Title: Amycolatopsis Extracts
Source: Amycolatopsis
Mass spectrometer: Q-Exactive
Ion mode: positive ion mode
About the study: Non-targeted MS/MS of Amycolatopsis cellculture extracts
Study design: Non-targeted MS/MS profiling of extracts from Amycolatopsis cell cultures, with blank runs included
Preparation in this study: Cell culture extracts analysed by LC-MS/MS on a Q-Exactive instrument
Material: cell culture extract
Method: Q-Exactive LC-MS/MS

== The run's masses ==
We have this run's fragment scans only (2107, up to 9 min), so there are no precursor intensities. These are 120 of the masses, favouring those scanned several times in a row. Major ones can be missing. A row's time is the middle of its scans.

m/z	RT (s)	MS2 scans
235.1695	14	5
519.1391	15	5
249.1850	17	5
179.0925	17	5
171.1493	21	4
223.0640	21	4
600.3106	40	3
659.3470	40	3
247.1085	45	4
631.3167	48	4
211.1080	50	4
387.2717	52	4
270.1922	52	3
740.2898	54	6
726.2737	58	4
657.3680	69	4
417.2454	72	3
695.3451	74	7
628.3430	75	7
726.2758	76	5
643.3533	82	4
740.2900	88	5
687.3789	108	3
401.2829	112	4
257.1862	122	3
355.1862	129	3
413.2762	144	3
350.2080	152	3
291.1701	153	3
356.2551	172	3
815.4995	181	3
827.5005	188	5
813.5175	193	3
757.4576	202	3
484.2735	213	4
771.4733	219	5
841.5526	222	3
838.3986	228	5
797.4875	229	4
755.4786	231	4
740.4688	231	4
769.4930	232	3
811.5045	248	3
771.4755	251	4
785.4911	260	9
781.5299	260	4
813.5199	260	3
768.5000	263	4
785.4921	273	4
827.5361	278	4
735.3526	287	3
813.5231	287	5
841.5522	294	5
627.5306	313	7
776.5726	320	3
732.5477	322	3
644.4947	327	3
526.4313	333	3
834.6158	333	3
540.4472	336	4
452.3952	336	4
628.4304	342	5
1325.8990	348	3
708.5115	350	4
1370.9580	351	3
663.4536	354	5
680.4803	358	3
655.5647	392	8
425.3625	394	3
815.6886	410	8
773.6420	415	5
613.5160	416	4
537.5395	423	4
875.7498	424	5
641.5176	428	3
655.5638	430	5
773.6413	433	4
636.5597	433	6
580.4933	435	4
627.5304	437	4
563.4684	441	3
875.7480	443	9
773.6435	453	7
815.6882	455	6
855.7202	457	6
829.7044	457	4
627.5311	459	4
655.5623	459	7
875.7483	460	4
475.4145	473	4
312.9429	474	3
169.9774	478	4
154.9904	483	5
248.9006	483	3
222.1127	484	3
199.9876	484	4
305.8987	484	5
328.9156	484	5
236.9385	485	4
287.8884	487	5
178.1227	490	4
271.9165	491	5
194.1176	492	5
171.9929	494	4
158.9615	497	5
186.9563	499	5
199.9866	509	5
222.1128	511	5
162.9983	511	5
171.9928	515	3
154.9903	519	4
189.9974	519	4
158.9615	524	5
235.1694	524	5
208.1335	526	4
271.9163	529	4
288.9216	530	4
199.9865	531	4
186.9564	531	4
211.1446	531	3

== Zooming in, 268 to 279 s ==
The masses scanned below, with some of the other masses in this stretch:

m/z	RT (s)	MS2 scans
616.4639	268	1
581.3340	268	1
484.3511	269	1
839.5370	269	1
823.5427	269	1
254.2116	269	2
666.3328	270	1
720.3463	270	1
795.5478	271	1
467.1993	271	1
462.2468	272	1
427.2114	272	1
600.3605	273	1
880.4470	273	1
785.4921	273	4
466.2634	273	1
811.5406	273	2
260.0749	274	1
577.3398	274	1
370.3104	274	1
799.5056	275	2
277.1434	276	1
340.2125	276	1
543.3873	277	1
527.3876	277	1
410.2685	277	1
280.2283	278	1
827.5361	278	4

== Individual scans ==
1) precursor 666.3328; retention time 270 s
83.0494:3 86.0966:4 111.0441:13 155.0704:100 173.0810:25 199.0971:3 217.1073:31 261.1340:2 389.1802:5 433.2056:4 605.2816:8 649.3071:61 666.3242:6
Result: C30H52NO15+; most likely C30H48O15 as [M+NH4]+. No structure assigned. Estimated probability 0.95.
Structure candidates for C30H48O15 [M+NH4]+, most likely first:
- O=C1CCCCC(=O)OCCOCCOC(=O)CCCCC(=O)OCCOCCOC(=O)CCCCC(=O)OCCOCCO1 (in silico) 21%
- other 79%
Peak formulas, by exact mass:
- 111.0441 C6H7O2+
- 155.0704 C8H11O3+
- 173.0810 C8H13O4+
- 217.1073 C10H17O5+
- 389.1802 C18H29O9+
- 605.2816 C28H45O14+ (C2H7NO lost)
- 649.3071 C30H49O15+ (NH3 lost)

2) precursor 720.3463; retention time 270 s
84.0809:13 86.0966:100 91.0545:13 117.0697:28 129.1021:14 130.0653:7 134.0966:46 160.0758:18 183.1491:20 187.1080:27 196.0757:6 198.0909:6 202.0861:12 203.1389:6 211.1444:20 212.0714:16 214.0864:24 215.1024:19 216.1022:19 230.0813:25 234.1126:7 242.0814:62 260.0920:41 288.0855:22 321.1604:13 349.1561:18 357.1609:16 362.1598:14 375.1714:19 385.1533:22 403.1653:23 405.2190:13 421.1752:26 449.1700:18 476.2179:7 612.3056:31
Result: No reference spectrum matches. No confident formula. Small ions: 134.0966 C9H12N+, 130.0653 C9H8N+, 117.0697 C9H9+, 91.0545 C7H7+, 86.0966 C5H12N+, 84.0809 C5H10N+. Often a marker: 86.0966 (leucine or isoleucine immonium); isomers are possible.

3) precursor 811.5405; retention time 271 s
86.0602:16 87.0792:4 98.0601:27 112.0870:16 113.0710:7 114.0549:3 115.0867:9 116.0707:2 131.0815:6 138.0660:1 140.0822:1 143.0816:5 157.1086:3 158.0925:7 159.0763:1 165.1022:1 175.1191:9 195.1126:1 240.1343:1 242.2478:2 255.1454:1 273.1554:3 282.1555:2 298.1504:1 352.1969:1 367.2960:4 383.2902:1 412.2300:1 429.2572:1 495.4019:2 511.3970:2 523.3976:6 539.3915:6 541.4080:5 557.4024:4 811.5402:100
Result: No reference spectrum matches. No confident formula. Small ions: 143.0816 C6H11N2O2+, 131.0815 C5H11N2O2+, 116.0707 C5H10NO2+, 115.0867 C5H11N2O+, 114.0549 C5H8NO2+, 113.0710 C5H9N2O+, 86.0602 C4H8NO+.

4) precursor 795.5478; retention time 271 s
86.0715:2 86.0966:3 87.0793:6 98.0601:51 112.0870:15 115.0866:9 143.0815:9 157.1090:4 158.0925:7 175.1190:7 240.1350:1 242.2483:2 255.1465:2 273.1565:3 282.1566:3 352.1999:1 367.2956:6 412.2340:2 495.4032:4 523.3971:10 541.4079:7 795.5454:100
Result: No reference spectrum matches. No confident formula. Small ions: 143.0815 C6H11N2O2+, 115.0866 C5H11N2O+, 86.0966 C5H12N+.

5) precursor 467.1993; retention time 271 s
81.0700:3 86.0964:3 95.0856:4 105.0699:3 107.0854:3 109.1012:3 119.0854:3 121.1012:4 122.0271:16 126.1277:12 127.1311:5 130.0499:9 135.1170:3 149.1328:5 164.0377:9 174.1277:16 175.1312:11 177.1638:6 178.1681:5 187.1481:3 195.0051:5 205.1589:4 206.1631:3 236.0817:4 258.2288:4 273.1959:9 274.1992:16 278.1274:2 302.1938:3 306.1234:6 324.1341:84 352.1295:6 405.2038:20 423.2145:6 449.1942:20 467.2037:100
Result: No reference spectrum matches. No confident formula. Small ions: 174.1277 C12H16N+, 149.1328 C11H17+, 130.0499 C5H8NO3+, 126.1277 C8H16N+.

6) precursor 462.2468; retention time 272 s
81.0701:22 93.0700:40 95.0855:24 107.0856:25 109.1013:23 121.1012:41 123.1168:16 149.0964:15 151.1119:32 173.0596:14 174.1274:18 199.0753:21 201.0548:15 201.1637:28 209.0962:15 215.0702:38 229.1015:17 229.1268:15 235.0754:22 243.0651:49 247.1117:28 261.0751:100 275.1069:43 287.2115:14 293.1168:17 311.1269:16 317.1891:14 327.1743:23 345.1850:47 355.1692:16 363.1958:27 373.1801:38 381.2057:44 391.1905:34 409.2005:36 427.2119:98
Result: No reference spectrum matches. Tentative formulas, best first: C25H36NO7+ 0.24. Mass differences fit H2O + NH3 to 427.2119. Small ions: 174.1274 C12H16N+, 149.0964 C10H13O+, 123.1168 C9H15+, 121.1012 C9H13+, 109.1013 C8H13+, 107.0856 C8H11+, 95.0855 C7H11+, 93.0700 C7H9+, 81.0701 C6H9+.

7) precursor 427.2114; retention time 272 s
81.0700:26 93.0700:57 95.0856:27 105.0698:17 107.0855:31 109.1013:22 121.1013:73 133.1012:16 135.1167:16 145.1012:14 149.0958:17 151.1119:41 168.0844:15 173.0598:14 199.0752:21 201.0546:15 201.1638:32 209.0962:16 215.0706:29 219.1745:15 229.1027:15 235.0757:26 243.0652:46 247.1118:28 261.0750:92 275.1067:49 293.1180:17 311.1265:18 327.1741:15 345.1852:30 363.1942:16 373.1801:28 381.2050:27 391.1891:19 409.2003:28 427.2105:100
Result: Best ion formula, uncertain: C25H31O6+. Estimated probability 0.90.
Peak formulas, by exact mass:
- 81.0700 C6H9+
- 93.0700 C7H9+
- 95.0856 C7H11+
- 105.0698 C8H9+
- 107.0855 C8H11+
- 109.1013 C8H13+
- 121.1013 C9H13+
- 133.1012 C10H13+
- 135.1167 C10H15+
- 145.1012 C11H13+
- 149.0958 C10H13O+
- 151.1119 C10H15O+
- 173.0598 C11H9O2+
- 199.0752 C13H11O2+
- 201.0546 C12H9O3+
- 201.1638 C15H21+
- 209.0962 C15H13O+
- 215.0706 C13H11O3+
- 219.1745 C15H23O+
- 229.1027 C18H13+
- 235.0757 C16H11O2+
- 243.0652 C14H11O4+
- 247.1118 C18H15O+
- 261.0750 C14H13O5+
- 293.1180 C19H17O3+
- 311.1265 C19H19O4+
- 327.1741 C24H23O+
- 345.1852 C24H25O2+
- 363.1942 C24H27O3+ (CH2O2 + H2O lost)
- 373.1801 C25H25O3+ (3 H2O lost)
- 381.2050 C24H29O4+ (CH2O2 lost)
- 391.1891 C25H27O4+ (2 H2O lost)
- 409.2003 C25H29O5+ (H2O lost)
- 427.2105 precursor

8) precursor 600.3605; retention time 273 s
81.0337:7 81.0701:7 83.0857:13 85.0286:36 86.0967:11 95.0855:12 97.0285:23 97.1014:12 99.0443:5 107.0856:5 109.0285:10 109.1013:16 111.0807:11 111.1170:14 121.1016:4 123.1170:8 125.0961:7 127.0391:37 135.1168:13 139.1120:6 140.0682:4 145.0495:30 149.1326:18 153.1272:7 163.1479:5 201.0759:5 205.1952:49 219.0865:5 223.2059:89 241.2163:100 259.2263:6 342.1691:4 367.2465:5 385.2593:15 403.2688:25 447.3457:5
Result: C27H54NO13+; most likely C27H50O13 as [M+NH4]+. No structure assigned. Estimated probability 0.99.
Peak formulas, by exact mass:
- 81.0337 C5H5O+
- 81.0701 C6H9+
- 83.0857 C6H11+
- 85.0286 C4H5O2+
- 95.0855 C7H11+
- 97.0285 C5H5O2+
- 97.1014 C7H13+
- 99.0443 C5H7O2+
- 107.0856 C8H11+
- 109.0285 C6H5O2+
- 109.1013 C8H13+
- 111.0807 C7H11O+
- 111.1170 C8H15+
- 121.1016 C9H13+
- 123.1170 C9H15+
- 125.0961 C8H13O+
- 127.0391 C6H7O3+
- 135.1168 C10H15+
- 139.1120 C9H15O+
- 145.0495 C6H9O4+
- 149.1326 C11H17+
- 153.1272 C10H17O+
- 163.1479 C12H19+
- 201.0759 C9H13O5+
- 205.1952 C15H25+
- 219.0865 C9H15O6+
- 223.2059 C15H27O+
- 241.2163 C15H29O2+
- 259.2263 C15H31O3+
- 403.2688 C21H39O7+

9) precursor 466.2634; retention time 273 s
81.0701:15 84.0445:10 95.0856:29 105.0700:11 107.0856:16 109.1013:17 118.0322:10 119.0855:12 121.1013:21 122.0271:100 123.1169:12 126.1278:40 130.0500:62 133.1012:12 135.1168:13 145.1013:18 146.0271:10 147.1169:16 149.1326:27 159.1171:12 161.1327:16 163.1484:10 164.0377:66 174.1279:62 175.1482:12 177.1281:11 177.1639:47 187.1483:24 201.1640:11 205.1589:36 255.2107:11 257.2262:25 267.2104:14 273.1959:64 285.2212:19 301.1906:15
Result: C25H40NO5S+; most likely C25H39NO5S as [M+H]+. No structure assigned. Estimated probability 0.74.
Peak formulas, by exact mass:
- 81.0701 C6H9+
- 84.0445 C4H6NO+
- 95.0856 C7H11+
- 105.0700 C8H9+
- 107.0856 C8H11+
- 109.1013 C8H13+
- 118.0322 C4H8NOS+
- 119.0855 C9H11+
- 121.1013 C9H13+
- 122.0271 C3H8NO2S+
- 123.1169 C9H15+
- 126.1278 C8H16N+
- 130.0500 C5H8NO3+
- 133.1012 C10H13+
- 135.1168 C10H15+
- 145.1013 C11H13+
- 146.0271 C5H8NO2S+
- 147.1169 C11H15+
- 149.1326 C11H17+
- 159.1171 C12H15+
- 161.1327 C12H17+
- 163.1484 C12H19+
- 164.0377 C5H10NO3S+
- 174.1279 C12H16N+
- 175.1482 C13H19+
- 177.1281 C12H17O+
- 177.1639 C13H21+
- 187.1483 C14H19+
- 201.1640 C15H21+
- 205.1589 C14H21O+
- 255.2107 C19H27+
- 257.2262 C19H29+
- 267.2104 C20H27+
- 285.2212 C20H29O+

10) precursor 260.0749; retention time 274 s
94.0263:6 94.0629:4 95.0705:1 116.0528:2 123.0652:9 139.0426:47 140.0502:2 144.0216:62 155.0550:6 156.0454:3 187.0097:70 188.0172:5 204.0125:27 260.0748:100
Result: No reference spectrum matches. Tentative formulas, best first: C14H14NO2S+ 0.28. Mass differences fit C4H8 to 204.0125.

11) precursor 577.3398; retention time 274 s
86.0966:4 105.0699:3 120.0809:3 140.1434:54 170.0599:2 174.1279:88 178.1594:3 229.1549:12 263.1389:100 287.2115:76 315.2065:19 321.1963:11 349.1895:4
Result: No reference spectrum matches. No confident formula. Small ions: 174.1279 C12H16N+, 140.1434 C9H18N+.

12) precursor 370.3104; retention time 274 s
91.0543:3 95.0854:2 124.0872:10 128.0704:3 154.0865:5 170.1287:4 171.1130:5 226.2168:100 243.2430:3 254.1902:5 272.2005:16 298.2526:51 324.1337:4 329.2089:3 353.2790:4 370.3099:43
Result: Ion formula C25H40NO+; adduct and structure open. Estimated probability 0.91.
Peak formulas, by exact mass:
- 226.2168 C14H28NO+
- 254.1902 C18H24N+
- 272.2005 C18H26NO+ (C7H14 lost)
- 298.2526 C21H32N+ (C4H8O lost)
- 370.3099 precursor

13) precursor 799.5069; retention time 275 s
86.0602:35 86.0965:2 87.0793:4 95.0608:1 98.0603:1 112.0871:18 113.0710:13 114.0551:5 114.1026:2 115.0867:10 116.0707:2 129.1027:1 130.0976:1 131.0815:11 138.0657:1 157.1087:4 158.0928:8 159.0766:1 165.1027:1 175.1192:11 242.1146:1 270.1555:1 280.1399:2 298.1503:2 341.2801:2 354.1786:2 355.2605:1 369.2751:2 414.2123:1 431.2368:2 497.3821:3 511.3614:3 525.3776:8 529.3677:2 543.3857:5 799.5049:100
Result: C36H67N10O10+; most likely C36H66N10O10 as [M+H]+. No structure assigned. Estimated probability 0.84.
Structure candidates for C36H66N10O10 [M+H]+, most likely first:
- CCCCCCCCCCCCC(=O)NC(CCCN(O)C=O)C(=O)NC(CCCNC(=N)N)C(=O)N(O)CCCC1NC(=O)C(CCCN(O)C=O)NC1=O (in silico) 7%
- CC(C)CCCCCCCCCC(=O)NC(CCCN(O)C=O)C(=O)NC(CCCNC(=N)N)C(=O)N(O)CCCC1NC(=O)C(CCCN(O)C=O)NC1=O (in silico) 5%
- CCC(C)CCCCCCCCC(=O)NC(CCCN(O)C=O)C(=O)NC(CCCNC(=N)N)C(=O)N(O)CCCC1NC(=O)C(CCCN(O)C=O)NC1=O (in silico) 3%
- other 85%
Peak formulas, by exact mass:
- 86.0602 C4H8NO+
- 86.0965 C5H12N+
- 112.0871 C5H10N3+
- 113.0710 C5H9N2O+
- 114.0551 C5H8NO2+
- 114.1026 C5H12N3+
- 115.0867 C5H11N2O+
- 116.0707 C5H10NO2+
- 131.0815 C5H11N2O2+
- 157.1087 C6H13N4O+
- 158.0928 C6H12N3O2+
- 175.1192 C6H15N4O2+
- 341.2801 C19H37N2O3+
- 799.5049 precursor

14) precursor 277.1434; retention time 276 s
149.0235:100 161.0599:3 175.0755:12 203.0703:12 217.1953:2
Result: Ion formula C16H21O4+; adduct and structure open. Estimated probability 1.00.
Peak formulas, by exact mass:
- 149.0235 C8H5O3+
- 175.0755 C11H11O2+
- 203.0703 C12H11O3+ (C4H10O lost)

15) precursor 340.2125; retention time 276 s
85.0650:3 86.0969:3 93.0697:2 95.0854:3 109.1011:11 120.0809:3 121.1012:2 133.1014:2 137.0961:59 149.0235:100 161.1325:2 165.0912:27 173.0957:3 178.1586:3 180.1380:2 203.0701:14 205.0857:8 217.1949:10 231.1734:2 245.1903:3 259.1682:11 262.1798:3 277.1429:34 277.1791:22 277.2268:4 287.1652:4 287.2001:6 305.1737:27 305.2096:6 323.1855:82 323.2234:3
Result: C18H30NO5+; most likely C18H26O5 as [M+NH4]+. No structure assigned. Estimated probability 0.81.
Peak formulas, by exact mass:
- 109.1011 C8H13+
- 137.0961 C9H13O+
- 149.0235 C8H5O3+
- 165.0912 C10H13O2+
- 217.1949 C16H25+
- 259.1682 C17H23O2+
- 277.1429 C16H21O4+
- 277.1791 C17H25O3+ (CH5NO2 lost)
- 305.1737 C18H25O4+ (H2O + NH3 lost)
- 323.1855 C18H27O5+ (NH3 lost)

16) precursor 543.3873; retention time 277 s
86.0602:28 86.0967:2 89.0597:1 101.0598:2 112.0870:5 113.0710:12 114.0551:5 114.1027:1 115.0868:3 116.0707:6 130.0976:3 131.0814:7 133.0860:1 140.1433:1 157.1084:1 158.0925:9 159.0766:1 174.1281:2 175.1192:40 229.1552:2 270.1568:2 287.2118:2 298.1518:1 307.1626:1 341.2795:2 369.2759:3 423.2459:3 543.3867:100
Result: Best ion formula, uncertain: C28H56NaO8+. Another ion of the same compound would help confirm this.

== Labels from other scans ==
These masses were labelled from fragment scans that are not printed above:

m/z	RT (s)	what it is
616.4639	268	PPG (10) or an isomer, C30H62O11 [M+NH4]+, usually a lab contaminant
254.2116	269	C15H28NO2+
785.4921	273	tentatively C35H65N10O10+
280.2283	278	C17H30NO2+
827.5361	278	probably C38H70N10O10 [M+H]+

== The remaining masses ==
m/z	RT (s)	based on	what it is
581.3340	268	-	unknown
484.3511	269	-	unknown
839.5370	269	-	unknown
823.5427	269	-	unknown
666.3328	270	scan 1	probably C30H48O15 [M+NH4]+
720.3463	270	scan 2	unknown
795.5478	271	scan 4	unknown
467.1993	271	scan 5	unknown
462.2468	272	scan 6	unknown
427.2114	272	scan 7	tentatively C25H31O6+
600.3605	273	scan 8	probably C27H50O13 [M+NH4]+
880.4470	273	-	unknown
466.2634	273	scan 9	probably C25H39NO5S [M+H]+
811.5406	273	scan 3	unknown
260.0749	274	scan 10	unknown
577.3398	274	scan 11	unknown
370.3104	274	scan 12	C25H40NO+
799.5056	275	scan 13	probably C36H66N10O10 [M+H]+
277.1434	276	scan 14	C16H21O4+
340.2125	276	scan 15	probably C18H26O5 [M+NH4]+
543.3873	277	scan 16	tentatively C28H56NaO8+
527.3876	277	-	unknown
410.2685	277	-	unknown